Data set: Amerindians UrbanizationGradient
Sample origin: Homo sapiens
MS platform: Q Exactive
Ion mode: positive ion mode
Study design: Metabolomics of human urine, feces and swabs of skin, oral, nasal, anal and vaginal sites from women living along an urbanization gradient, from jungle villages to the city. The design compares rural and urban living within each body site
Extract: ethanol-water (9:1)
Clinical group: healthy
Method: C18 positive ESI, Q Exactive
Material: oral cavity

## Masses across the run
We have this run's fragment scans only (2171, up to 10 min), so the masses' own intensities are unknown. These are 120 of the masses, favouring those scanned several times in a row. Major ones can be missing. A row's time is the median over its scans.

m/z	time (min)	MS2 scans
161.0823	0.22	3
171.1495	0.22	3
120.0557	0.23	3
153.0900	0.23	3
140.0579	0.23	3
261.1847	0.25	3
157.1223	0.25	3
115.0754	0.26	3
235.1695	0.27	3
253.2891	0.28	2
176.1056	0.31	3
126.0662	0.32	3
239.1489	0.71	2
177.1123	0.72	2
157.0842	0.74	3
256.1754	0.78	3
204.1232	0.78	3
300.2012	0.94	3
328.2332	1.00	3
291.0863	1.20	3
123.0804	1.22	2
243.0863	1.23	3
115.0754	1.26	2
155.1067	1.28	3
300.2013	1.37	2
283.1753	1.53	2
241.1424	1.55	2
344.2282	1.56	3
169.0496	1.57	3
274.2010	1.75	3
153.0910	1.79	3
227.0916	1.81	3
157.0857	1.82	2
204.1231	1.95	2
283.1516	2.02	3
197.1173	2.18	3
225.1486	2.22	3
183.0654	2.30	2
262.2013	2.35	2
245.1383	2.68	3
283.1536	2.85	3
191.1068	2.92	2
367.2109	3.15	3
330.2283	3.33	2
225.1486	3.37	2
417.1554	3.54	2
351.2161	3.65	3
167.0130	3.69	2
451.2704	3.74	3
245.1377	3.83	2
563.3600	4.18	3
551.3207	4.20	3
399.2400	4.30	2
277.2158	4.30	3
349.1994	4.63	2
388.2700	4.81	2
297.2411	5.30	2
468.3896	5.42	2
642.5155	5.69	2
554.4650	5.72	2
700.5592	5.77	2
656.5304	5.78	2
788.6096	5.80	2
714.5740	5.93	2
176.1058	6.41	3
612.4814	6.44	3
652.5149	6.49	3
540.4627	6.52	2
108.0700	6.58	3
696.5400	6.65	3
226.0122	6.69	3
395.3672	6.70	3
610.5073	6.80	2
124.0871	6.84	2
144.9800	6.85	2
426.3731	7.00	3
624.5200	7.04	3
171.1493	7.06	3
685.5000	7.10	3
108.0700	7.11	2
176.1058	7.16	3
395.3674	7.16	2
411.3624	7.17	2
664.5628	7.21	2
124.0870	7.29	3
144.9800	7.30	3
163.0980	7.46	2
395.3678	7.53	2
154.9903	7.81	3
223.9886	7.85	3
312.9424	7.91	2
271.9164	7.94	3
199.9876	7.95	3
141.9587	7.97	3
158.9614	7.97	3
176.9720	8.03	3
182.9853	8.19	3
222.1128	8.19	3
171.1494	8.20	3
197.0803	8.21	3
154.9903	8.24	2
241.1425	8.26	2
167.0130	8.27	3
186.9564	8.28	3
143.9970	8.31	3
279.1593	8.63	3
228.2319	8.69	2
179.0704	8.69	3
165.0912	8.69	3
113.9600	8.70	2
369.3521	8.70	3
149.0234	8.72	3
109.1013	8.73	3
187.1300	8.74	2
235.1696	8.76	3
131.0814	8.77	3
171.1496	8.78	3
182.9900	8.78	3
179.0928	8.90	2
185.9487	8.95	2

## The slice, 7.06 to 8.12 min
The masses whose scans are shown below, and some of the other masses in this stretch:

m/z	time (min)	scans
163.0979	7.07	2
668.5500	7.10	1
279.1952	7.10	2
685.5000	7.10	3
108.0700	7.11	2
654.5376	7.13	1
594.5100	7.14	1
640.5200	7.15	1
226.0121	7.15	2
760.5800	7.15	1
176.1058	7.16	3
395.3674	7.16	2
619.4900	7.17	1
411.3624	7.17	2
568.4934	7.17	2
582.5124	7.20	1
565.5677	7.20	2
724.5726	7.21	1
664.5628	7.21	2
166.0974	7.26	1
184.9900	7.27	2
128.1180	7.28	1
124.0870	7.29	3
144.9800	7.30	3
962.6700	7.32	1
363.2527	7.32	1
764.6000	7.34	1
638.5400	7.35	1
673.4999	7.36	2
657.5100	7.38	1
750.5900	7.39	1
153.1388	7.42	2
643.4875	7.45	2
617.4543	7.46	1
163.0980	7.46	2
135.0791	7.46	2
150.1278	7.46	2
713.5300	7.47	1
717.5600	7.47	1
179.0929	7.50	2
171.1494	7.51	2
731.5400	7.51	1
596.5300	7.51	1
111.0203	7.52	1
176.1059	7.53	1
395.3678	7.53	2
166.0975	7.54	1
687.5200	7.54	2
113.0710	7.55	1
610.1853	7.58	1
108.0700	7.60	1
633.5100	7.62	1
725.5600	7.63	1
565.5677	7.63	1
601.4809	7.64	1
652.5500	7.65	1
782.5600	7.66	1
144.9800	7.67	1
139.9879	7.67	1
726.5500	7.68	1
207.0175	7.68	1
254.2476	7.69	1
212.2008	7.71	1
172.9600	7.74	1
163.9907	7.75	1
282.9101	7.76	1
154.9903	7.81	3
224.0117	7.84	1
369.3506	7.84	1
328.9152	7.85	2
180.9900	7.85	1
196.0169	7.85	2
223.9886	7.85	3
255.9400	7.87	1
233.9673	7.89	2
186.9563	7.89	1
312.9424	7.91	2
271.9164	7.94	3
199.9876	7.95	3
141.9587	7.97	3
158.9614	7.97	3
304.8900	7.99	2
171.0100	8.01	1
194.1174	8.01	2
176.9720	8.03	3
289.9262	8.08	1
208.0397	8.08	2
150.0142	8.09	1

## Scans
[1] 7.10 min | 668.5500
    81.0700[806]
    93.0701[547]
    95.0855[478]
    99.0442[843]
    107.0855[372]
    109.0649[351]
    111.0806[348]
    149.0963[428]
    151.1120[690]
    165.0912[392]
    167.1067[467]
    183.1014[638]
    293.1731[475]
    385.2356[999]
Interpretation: Small ions: 151.1120 C10H15O+, 149.0963 C10H13O+, 107.0855 C8H11+, 95.0855 C7H11+, 93.0701 C7H9+, 81.0700 C6H9+. No confident formula. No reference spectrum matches.

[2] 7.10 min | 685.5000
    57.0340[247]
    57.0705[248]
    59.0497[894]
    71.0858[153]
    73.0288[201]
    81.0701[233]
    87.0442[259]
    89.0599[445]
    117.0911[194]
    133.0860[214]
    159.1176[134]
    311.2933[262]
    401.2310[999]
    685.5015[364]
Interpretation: Small ions: 159.1176 C12H15+, 89.0599 C4H9O2+, 87.0442 C4H7O2+, 81.0701 C6H9+, 73.0288 C3H5O2+, 71.0858 C5H11+, 59.0497 C3H7O+, 57.0705 C4H9+, 57.0340 C3H5O+. No confident formula. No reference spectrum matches.

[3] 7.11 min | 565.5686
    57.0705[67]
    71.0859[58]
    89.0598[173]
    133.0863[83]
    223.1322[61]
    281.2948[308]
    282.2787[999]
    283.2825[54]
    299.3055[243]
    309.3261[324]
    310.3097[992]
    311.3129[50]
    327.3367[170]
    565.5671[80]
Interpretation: Likely N-[2-(hexadecanoylamino)ethyl]octadecanamide, CCCCCCCCCCCCCCCCCC(=O)NCCNC(=O)CCCCCCCCCCCCCCC or a close isomer (C36H72N2O2, [M+H]+). Estimated probability 0.72.
Assigned peaks: 57.0705: C4H9+ | 71.0859: C5H11+ | 281.2948: C18H37N2+ | 282.2787: C18H36NO+ | 299.3055: C18H39N2O+ | 309.3261: C20H41N2+ | 310.3097: C20H40NO+ | 327.3367: C20H43N2O+ | 565.5671: C36H73N2O2+ (precursor)

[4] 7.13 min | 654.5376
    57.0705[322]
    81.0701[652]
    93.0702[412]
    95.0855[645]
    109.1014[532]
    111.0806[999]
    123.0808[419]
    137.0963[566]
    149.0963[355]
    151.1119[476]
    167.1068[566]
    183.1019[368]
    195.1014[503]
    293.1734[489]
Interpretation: Small ions: 149.0963 C10H13O+, 111.0806 C7H11O+, 109.1014 C8H13+, 95.0855 C7H11+, 93.0702 C7H9+, 81.0701 C6H9+, 57.0705 C4H9+. No confident formula. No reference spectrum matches.

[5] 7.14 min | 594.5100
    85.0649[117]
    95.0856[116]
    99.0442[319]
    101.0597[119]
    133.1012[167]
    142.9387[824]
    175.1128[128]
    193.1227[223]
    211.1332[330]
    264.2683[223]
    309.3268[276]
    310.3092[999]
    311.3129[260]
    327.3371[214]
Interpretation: Best ion formula, uncertain: C36H68NO5+. This scan alone may not settle the call. Estimated probability 0.73.
Assigned peaks: 85.0649: C5H9O+ | 95.0856: C7H11+ | 99.0442: C5H7O2+ | 101.0597: C5H9O2+ | 175.1128: C12H15O+ | 193.1227: C12H17O2+ | 211.1332: C12H19O3+ | 264.2683: C18H34N+ | 310.3092: C20H40NO+

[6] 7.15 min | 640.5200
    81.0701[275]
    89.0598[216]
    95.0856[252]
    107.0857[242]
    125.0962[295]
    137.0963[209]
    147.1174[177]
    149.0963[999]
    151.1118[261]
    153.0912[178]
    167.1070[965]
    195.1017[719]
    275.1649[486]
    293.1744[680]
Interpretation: Small ions: 149.0963 C10H13O+, 147.1174 C11H15+, 137.0963 C9H13O+, 107.0857 C8H11+, 95.0856 C7H11+, 89.0598 C4H9O2+, 81.0701 C6H9+. No confident formula. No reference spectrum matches.

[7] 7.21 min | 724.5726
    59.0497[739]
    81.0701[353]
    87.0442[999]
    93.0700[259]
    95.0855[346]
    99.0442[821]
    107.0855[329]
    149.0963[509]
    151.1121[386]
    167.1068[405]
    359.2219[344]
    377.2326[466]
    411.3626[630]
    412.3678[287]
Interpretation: Small ions: 151.1121 C10H15O+, 107.0855 C8H11+, 99.0442 C5H7O2+, 95.0855 C7H11+, 93.0700 C7H9+, 87.0442 C4H7O2+, 81.0701 C6H9+, 59.0497 C3H7O+. No confident formula. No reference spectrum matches.

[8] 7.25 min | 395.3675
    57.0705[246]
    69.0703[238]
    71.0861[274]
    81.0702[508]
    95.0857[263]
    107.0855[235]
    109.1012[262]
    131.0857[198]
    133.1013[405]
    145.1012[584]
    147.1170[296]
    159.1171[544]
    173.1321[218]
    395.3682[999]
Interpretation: Likely formula C29H50O2 ([M+H-2H2O]+, ion C29H47+). Estimated probability 0.86. Class: Steroids and steroid derivatives.
Assigned peaks: 57.0705: C4H9+ | 69.0703: C5H9+ | 71.0861: C5H11+ | 81.0702: C6H9+ | 95.0857: C7H11+ | 107.0855: C8H11+ | 109.1012: C8H13+ | 131.0857: C10H11+ | 145.1012: C11H13+ | 147.1170: C11H15+ | 159.1171: C12H15+ | 173.1321: C13H17+ | 395.3682: C29H47+ (precursor)

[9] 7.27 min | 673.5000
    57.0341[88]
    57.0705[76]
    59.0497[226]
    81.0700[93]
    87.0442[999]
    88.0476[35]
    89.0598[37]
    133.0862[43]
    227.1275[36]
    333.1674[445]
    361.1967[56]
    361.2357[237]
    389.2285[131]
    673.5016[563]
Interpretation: Small ions: 87.0442 C4H7O2+, 81.0700 C6H9+, 59.0497 C3H7O+, 57.0705 C4H9+, 57.0341 C3H5O+. Formula candidates: C39H70NaO7+, score 0.13. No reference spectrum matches.

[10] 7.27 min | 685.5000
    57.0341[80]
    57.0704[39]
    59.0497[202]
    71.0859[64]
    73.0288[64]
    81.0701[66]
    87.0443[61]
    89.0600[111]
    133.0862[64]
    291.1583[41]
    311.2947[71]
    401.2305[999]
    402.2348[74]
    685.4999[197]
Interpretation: Small ions: 89.0600 C4H9O2+, 87.0443 C4H7O2+, 81.0701 C6H9+, 73.0288 C3H5O2+, 71.0859 C5H11+, 59.0497 C3H7O+, 57.0341 C3H5O+. Formula candidates: C37H69N2O9+, score 0.23. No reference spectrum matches.

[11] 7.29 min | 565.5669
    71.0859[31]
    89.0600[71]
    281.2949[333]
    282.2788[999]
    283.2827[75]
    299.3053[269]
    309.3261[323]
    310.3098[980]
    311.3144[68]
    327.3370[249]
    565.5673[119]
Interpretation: Likely N-[2-(hexadecanoylamino)ethyl]octadecanamide, CCCCCCCCCCCCCCCCCC(=O)NCCNC(=O)CCCCCCCCCCCCCCC or a close isomer (C36H72N2O2, [M+H]+). Estimated probability 0.73. Class: Fatty Acyls.
Assigned peaks: 281.2949: C18H37N2+ | 282.2788: C18H36NO+ | 299.3053: C18H39N2O+ | 309.3261: C20H41N2+ | 310.3098: C20H40NO+ | 327.3370: C20H43N2O+ | 565.5673: C36H73N2O2+ (precursor)

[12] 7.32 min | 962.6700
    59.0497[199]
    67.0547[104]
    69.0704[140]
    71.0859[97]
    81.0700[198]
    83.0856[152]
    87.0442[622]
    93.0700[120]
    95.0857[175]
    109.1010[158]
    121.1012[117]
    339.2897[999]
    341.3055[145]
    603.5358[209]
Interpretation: Small ions: 109.1010 C8H13+, 95.0857 C7H11+, 93.0700 C7H9+, 87.0442 C4H7O2+, 83.0856 C6H11+, 81.0700 C6H9+, 71.0859 C5H11+, 69.0704 C5H9+, 67.0547 C5H7+, 59.0497 C3H7O+. No confident formula. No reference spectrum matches.

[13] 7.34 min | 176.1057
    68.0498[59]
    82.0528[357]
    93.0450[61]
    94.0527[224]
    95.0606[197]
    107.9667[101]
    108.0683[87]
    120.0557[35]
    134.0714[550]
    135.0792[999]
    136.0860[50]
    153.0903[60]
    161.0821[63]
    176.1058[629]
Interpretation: Small ions: 68.0498 C4H6N+. No confident formula. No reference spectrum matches.

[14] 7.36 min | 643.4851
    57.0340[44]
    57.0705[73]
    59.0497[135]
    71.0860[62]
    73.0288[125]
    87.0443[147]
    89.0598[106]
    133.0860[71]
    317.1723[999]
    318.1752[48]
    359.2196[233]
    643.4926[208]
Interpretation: Best ion formula, uncertain: C32H68NO11+. What was isolated is the M+1 isotope of that ion.

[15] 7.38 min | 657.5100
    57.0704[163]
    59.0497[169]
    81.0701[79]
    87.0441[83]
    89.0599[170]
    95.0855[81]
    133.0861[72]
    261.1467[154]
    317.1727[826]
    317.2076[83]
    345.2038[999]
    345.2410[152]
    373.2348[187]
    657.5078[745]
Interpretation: Small ions: 95.0855 C7H11+, 89.0599 C4H9O2+, 87.0441 C4H7O2+, 81.0701 C6H9+, 59.0497 C3H7O+, 57.0704 C4H9+. No confident formula. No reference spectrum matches.

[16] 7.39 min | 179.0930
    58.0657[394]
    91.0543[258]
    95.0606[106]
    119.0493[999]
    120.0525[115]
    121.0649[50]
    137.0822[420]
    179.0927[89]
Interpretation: Ion formula C8H11N4O+; adduct and structure open. Estimated probability 0.99.
Assigned peaks: 58.0657: C3H8N+ | 95.0606: C5H7N2+ | 137.0822: C6H9N4+ | 179.0927: C8H11N4O+ (precursor)

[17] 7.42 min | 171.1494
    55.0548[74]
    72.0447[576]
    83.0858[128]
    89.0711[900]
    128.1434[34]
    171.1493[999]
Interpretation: Likely formula C9H18N2O ([M+H]+, ion C9H19N2O+). Estimated probability 0.90.
Ranked candidates for C9H18N2O [M+H]+: 28% 3-Cyclohexyl-1,1-dimethylurea, CN(C)C(=O)NC1CCCCC1 | 72% something else
Assigned peaks: 55.0548: C4H7+ | 72.0447: C3H6NO+ | 83.0858: C6H11+ | 89.0711: C3H9N2O+ | 171.1493: C9H19N2O+ (precursor)

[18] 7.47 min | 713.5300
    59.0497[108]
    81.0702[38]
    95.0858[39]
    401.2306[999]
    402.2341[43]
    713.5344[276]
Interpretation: Small ions: 59.0497 C3H7O+. Formula candidates: C39H73N2O9+, score 0.45. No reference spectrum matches.

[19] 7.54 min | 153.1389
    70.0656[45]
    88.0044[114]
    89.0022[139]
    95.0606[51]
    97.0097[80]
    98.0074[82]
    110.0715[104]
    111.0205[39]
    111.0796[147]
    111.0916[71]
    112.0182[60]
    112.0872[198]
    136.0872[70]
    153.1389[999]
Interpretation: Ion formula C9H17N2+; adduct and structure open. This scan alone may not settle the call.

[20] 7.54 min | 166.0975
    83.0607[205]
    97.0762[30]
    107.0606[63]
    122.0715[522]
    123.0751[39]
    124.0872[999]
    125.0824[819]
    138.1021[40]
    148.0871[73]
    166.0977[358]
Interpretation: Likely formula C8H11N3O ([M+H]+, ion C8H12N3O+). Estimated probability 0.88.
Ranked candidates for C8H11N3O [M+H]+: 5% N-[(2-methylpyrimidin-4-yl)methyl]acetamide, CC(=O)NCc1ccnc(C)n1 | 5% CC(=O)Cc1cnc(C)nc1N (in silico) | 3% Cc1ncc(CCC=O)c(N)n1 (in silico) | 87% something else
Assigned peaks: 83.0607: C4H7N2+ | 107.0606: C6H7N2+ | 122.0715: C6H8N3+ | 124.0872: C6H10N3+ | 148.0871: C8H10N3+ | 166.0977: C8H12N3O+ (precursor)

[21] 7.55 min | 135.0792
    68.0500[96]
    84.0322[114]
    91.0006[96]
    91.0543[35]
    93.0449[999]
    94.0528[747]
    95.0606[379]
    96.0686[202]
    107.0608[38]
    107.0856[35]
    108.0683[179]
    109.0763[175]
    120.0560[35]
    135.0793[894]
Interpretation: Precursor loses HCN to 108.0683. Small ions: 95.0606 C5H7N2+, 93.0449 C5H5N2+, 68.0500 C4H6N+. No confident formula. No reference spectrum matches.

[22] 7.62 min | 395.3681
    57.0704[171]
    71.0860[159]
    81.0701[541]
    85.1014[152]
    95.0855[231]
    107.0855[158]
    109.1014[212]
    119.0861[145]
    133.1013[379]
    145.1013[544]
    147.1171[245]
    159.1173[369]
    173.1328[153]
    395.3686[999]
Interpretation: Likely formula C29H50O2 ([M+H-2H2O]+, ion C29H47+). Estimated probability 0.86. Class: Steroids and steroid derivatives.
Assigned peaks: 57.0704: C4H9+ | 71.0860: C5H11+ | 81.0701: C6H9+ | 85.1014: C6H13+ | 95.0855: C7H11+ | 107.0855: C8H11+ | 109.1014: C8H13+ | 119.0861: C9H11+ | 145.1013: C11H13+ | 147.1171: C11H15+ | 159.1173: C12H15+ | 173.1328: C13H17+ | 395.3686: C29H47+ (precursor)

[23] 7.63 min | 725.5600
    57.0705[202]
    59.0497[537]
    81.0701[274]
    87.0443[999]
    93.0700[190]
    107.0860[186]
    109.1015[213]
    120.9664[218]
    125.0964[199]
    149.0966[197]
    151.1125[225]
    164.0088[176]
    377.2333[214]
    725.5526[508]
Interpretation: Small ions: 151.1125 C10H15O+, 149.0966 C10H13O+, 109.1015 C8H13+, 107.0860 C8H11+, 93.0700 C7H9+, 87.0443 C4H7O2+, 81.0701 C6H9+, 59.0497 C3H7O+, 57.0705 C4H9+. No confident formula. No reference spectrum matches.

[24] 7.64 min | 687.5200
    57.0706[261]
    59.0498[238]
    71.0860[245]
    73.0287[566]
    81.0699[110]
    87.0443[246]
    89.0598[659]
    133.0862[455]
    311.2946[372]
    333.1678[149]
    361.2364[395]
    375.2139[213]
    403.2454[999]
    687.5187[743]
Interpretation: Small ions: 89.0598 C4H9O2+, 87.0443 C4H7O2+, 81.0699 C6H9+, 73.0287 C3H5O2+, 71.0860 C5H11+, 59.0498 C3H7O+, 57.0706 C4H9+. No confident formula. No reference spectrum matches.

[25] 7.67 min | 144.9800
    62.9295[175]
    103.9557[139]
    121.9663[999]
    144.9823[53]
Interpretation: Reads as inorganic or metal-containing ion. This scan alone may not settle the call. Estimated probability 0.73.

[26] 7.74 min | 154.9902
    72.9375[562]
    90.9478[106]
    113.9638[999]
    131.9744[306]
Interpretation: Reads as inorganic or metal-containing ion. Estimated probability 0.80.

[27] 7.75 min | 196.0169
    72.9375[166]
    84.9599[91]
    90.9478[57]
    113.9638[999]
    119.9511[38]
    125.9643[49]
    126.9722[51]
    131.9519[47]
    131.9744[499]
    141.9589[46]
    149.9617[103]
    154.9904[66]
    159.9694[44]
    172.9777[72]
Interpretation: Reads as inorganic or metal-containing ion. Estimated probability 0.80.

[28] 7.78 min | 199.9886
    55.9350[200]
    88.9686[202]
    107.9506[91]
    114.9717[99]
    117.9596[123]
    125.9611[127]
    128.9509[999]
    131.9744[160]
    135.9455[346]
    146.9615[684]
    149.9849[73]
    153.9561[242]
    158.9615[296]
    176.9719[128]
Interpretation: Reads as inorganic or metal-containing ion. Estimated probability 0.80.

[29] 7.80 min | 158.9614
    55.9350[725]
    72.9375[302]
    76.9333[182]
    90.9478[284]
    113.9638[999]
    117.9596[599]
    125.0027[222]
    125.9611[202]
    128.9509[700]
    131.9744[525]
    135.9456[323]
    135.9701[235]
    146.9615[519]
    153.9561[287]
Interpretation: Reads as salt cluster ion. Estimated probability 0.80.

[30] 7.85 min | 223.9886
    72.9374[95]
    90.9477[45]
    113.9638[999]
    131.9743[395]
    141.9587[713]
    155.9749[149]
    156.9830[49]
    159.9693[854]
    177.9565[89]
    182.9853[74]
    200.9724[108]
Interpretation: Reads as inorganic or metal-containing ion. Estimated probability 0.80.

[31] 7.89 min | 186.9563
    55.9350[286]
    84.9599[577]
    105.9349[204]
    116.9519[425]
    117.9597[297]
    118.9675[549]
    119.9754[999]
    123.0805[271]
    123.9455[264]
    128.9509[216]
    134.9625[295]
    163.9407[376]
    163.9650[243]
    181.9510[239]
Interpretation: Reads as inorganic or metal-containing ion. Estimated probability 0.80.

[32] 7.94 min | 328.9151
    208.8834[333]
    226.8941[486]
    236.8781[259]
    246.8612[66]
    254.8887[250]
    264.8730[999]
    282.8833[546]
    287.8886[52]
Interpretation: Reads as inorganic or metal-containing ion. Estimated probability 0.80.

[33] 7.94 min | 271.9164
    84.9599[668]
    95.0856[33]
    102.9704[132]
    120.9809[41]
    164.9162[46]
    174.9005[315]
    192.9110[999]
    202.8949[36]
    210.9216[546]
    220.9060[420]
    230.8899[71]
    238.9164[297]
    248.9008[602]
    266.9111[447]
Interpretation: Reads as inorganic or metal-containing ion. Estimated probability 0.80.

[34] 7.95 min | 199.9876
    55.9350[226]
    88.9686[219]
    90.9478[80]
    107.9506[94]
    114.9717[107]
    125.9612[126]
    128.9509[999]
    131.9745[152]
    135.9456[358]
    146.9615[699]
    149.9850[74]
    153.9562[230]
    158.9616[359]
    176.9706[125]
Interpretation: Reads as inorganic or metal-containing ion. Estimated probability 0.80.

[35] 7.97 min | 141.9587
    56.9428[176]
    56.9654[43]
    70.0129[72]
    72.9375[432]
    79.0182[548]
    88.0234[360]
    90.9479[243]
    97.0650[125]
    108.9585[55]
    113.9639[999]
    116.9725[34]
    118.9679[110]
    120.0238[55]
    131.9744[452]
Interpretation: Reads as inorganic or metal-containing ion. Estimated probability 0.80.

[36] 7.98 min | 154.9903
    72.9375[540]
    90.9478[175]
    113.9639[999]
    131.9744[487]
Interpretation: Reads as inorganic or metal-containing ion. Estimated probability 0.80.

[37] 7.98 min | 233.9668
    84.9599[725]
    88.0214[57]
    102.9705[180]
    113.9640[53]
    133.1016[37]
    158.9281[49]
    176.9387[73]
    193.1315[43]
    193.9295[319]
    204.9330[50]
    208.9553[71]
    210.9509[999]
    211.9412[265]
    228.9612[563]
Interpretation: Reads as inorganic or metal-containing ion. Estimated probability 0.80.

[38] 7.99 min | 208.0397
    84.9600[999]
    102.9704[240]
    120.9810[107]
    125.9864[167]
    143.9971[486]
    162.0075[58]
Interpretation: Likely calcium adduct ion: CaC7H10N3O2+. Estimated probability 0.80.

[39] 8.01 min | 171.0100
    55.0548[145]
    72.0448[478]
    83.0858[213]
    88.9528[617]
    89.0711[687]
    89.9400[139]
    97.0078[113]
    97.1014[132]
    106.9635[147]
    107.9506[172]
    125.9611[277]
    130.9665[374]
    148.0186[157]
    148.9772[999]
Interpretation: Likely iron adduct ion: FeC6H11O2+. Estimated probability 0.96.

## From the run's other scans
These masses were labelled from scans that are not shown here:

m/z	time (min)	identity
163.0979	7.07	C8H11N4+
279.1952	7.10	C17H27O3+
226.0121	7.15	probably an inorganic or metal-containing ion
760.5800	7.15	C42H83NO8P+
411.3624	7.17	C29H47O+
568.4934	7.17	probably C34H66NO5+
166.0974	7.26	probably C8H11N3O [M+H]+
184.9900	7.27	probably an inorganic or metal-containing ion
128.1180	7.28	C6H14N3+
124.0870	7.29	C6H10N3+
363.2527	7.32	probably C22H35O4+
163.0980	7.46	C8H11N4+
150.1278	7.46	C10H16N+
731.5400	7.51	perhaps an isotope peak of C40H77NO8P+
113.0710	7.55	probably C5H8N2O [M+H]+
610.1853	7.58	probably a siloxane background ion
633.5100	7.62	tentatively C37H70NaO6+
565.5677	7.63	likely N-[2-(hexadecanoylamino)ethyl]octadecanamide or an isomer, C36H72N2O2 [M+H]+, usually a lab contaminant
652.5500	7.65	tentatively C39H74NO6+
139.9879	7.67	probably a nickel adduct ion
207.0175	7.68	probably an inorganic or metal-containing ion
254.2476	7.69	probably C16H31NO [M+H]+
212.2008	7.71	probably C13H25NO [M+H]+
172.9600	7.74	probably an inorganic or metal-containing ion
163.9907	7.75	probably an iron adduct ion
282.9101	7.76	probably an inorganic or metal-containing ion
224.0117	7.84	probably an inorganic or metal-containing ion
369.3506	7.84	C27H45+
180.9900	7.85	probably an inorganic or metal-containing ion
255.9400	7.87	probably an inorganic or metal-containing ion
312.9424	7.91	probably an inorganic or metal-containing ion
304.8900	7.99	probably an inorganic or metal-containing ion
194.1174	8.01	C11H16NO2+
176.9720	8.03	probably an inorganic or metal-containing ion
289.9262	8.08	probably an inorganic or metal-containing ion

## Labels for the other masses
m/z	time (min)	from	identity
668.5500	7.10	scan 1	unknown
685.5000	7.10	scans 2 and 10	unknown
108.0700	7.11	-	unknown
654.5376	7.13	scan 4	unknown
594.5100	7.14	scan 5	tentatively C36H68NO5+
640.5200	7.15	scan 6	unknown
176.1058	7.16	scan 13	unknown
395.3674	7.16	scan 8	probably C29H50O2 [M+H-2H2O]+
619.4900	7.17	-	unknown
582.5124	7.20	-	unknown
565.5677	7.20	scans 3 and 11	likely N-[2-(hexadecanoylamino)ethyl]octadecanamide or an isomer, C36H72N2O2 [M+H]+, usually a lab contaminant
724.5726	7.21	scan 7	unknown
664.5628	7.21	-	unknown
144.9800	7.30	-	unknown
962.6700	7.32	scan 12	unknown
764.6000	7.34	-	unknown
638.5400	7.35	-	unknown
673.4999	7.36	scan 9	unknown
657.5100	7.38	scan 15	unknown
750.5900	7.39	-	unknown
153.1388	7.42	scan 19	probably C9H17N2+
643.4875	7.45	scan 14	perhaps an isotope peak of C32H68NO11+
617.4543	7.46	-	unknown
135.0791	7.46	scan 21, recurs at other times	unknown (perhaps background, or a peak's tail)
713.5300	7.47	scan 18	unknown
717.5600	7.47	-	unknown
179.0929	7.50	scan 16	C8H11N4O+
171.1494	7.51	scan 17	probably C9H18N2O [M+H]+
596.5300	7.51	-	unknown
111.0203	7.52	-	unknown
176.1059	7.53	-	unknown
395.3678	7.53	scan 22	probably C29H50O2 [M+H-2H2O]+
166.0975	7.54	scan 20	probably C8H11N3O [M+H]+
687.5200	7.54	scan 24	unknown
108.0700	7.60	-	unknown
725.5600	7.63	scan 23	unknown
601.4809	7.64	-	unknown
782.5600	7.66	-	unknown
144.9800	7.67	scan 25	probably an inorganic or metal-containing ion
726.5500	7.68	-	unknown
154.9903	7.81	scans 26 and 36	probably an inorganic or metal-containing ion
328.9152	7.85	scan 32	probably an inorganic or metal-containing ion
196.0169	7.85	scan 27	probably an inorganic or metal-containing ion
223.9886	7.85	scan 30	probably an inorganic or metal-containing ion
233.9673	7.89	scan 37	probably an inorganic or metal-containing ion
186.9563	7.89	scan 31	probably an inorganic or metal-containing ion
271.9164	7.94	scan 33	probably an inorganic or metal-containing ion
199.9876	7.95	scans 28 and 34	probably an inorganic or metal-containing ion
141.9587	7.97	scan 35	probably an inorganic or metal-containing ion
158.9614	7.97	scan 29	probably a salt cluster ion
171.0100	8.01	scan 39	probably an iron adduct ion
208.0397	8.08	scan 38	probably a calcium adduct ion
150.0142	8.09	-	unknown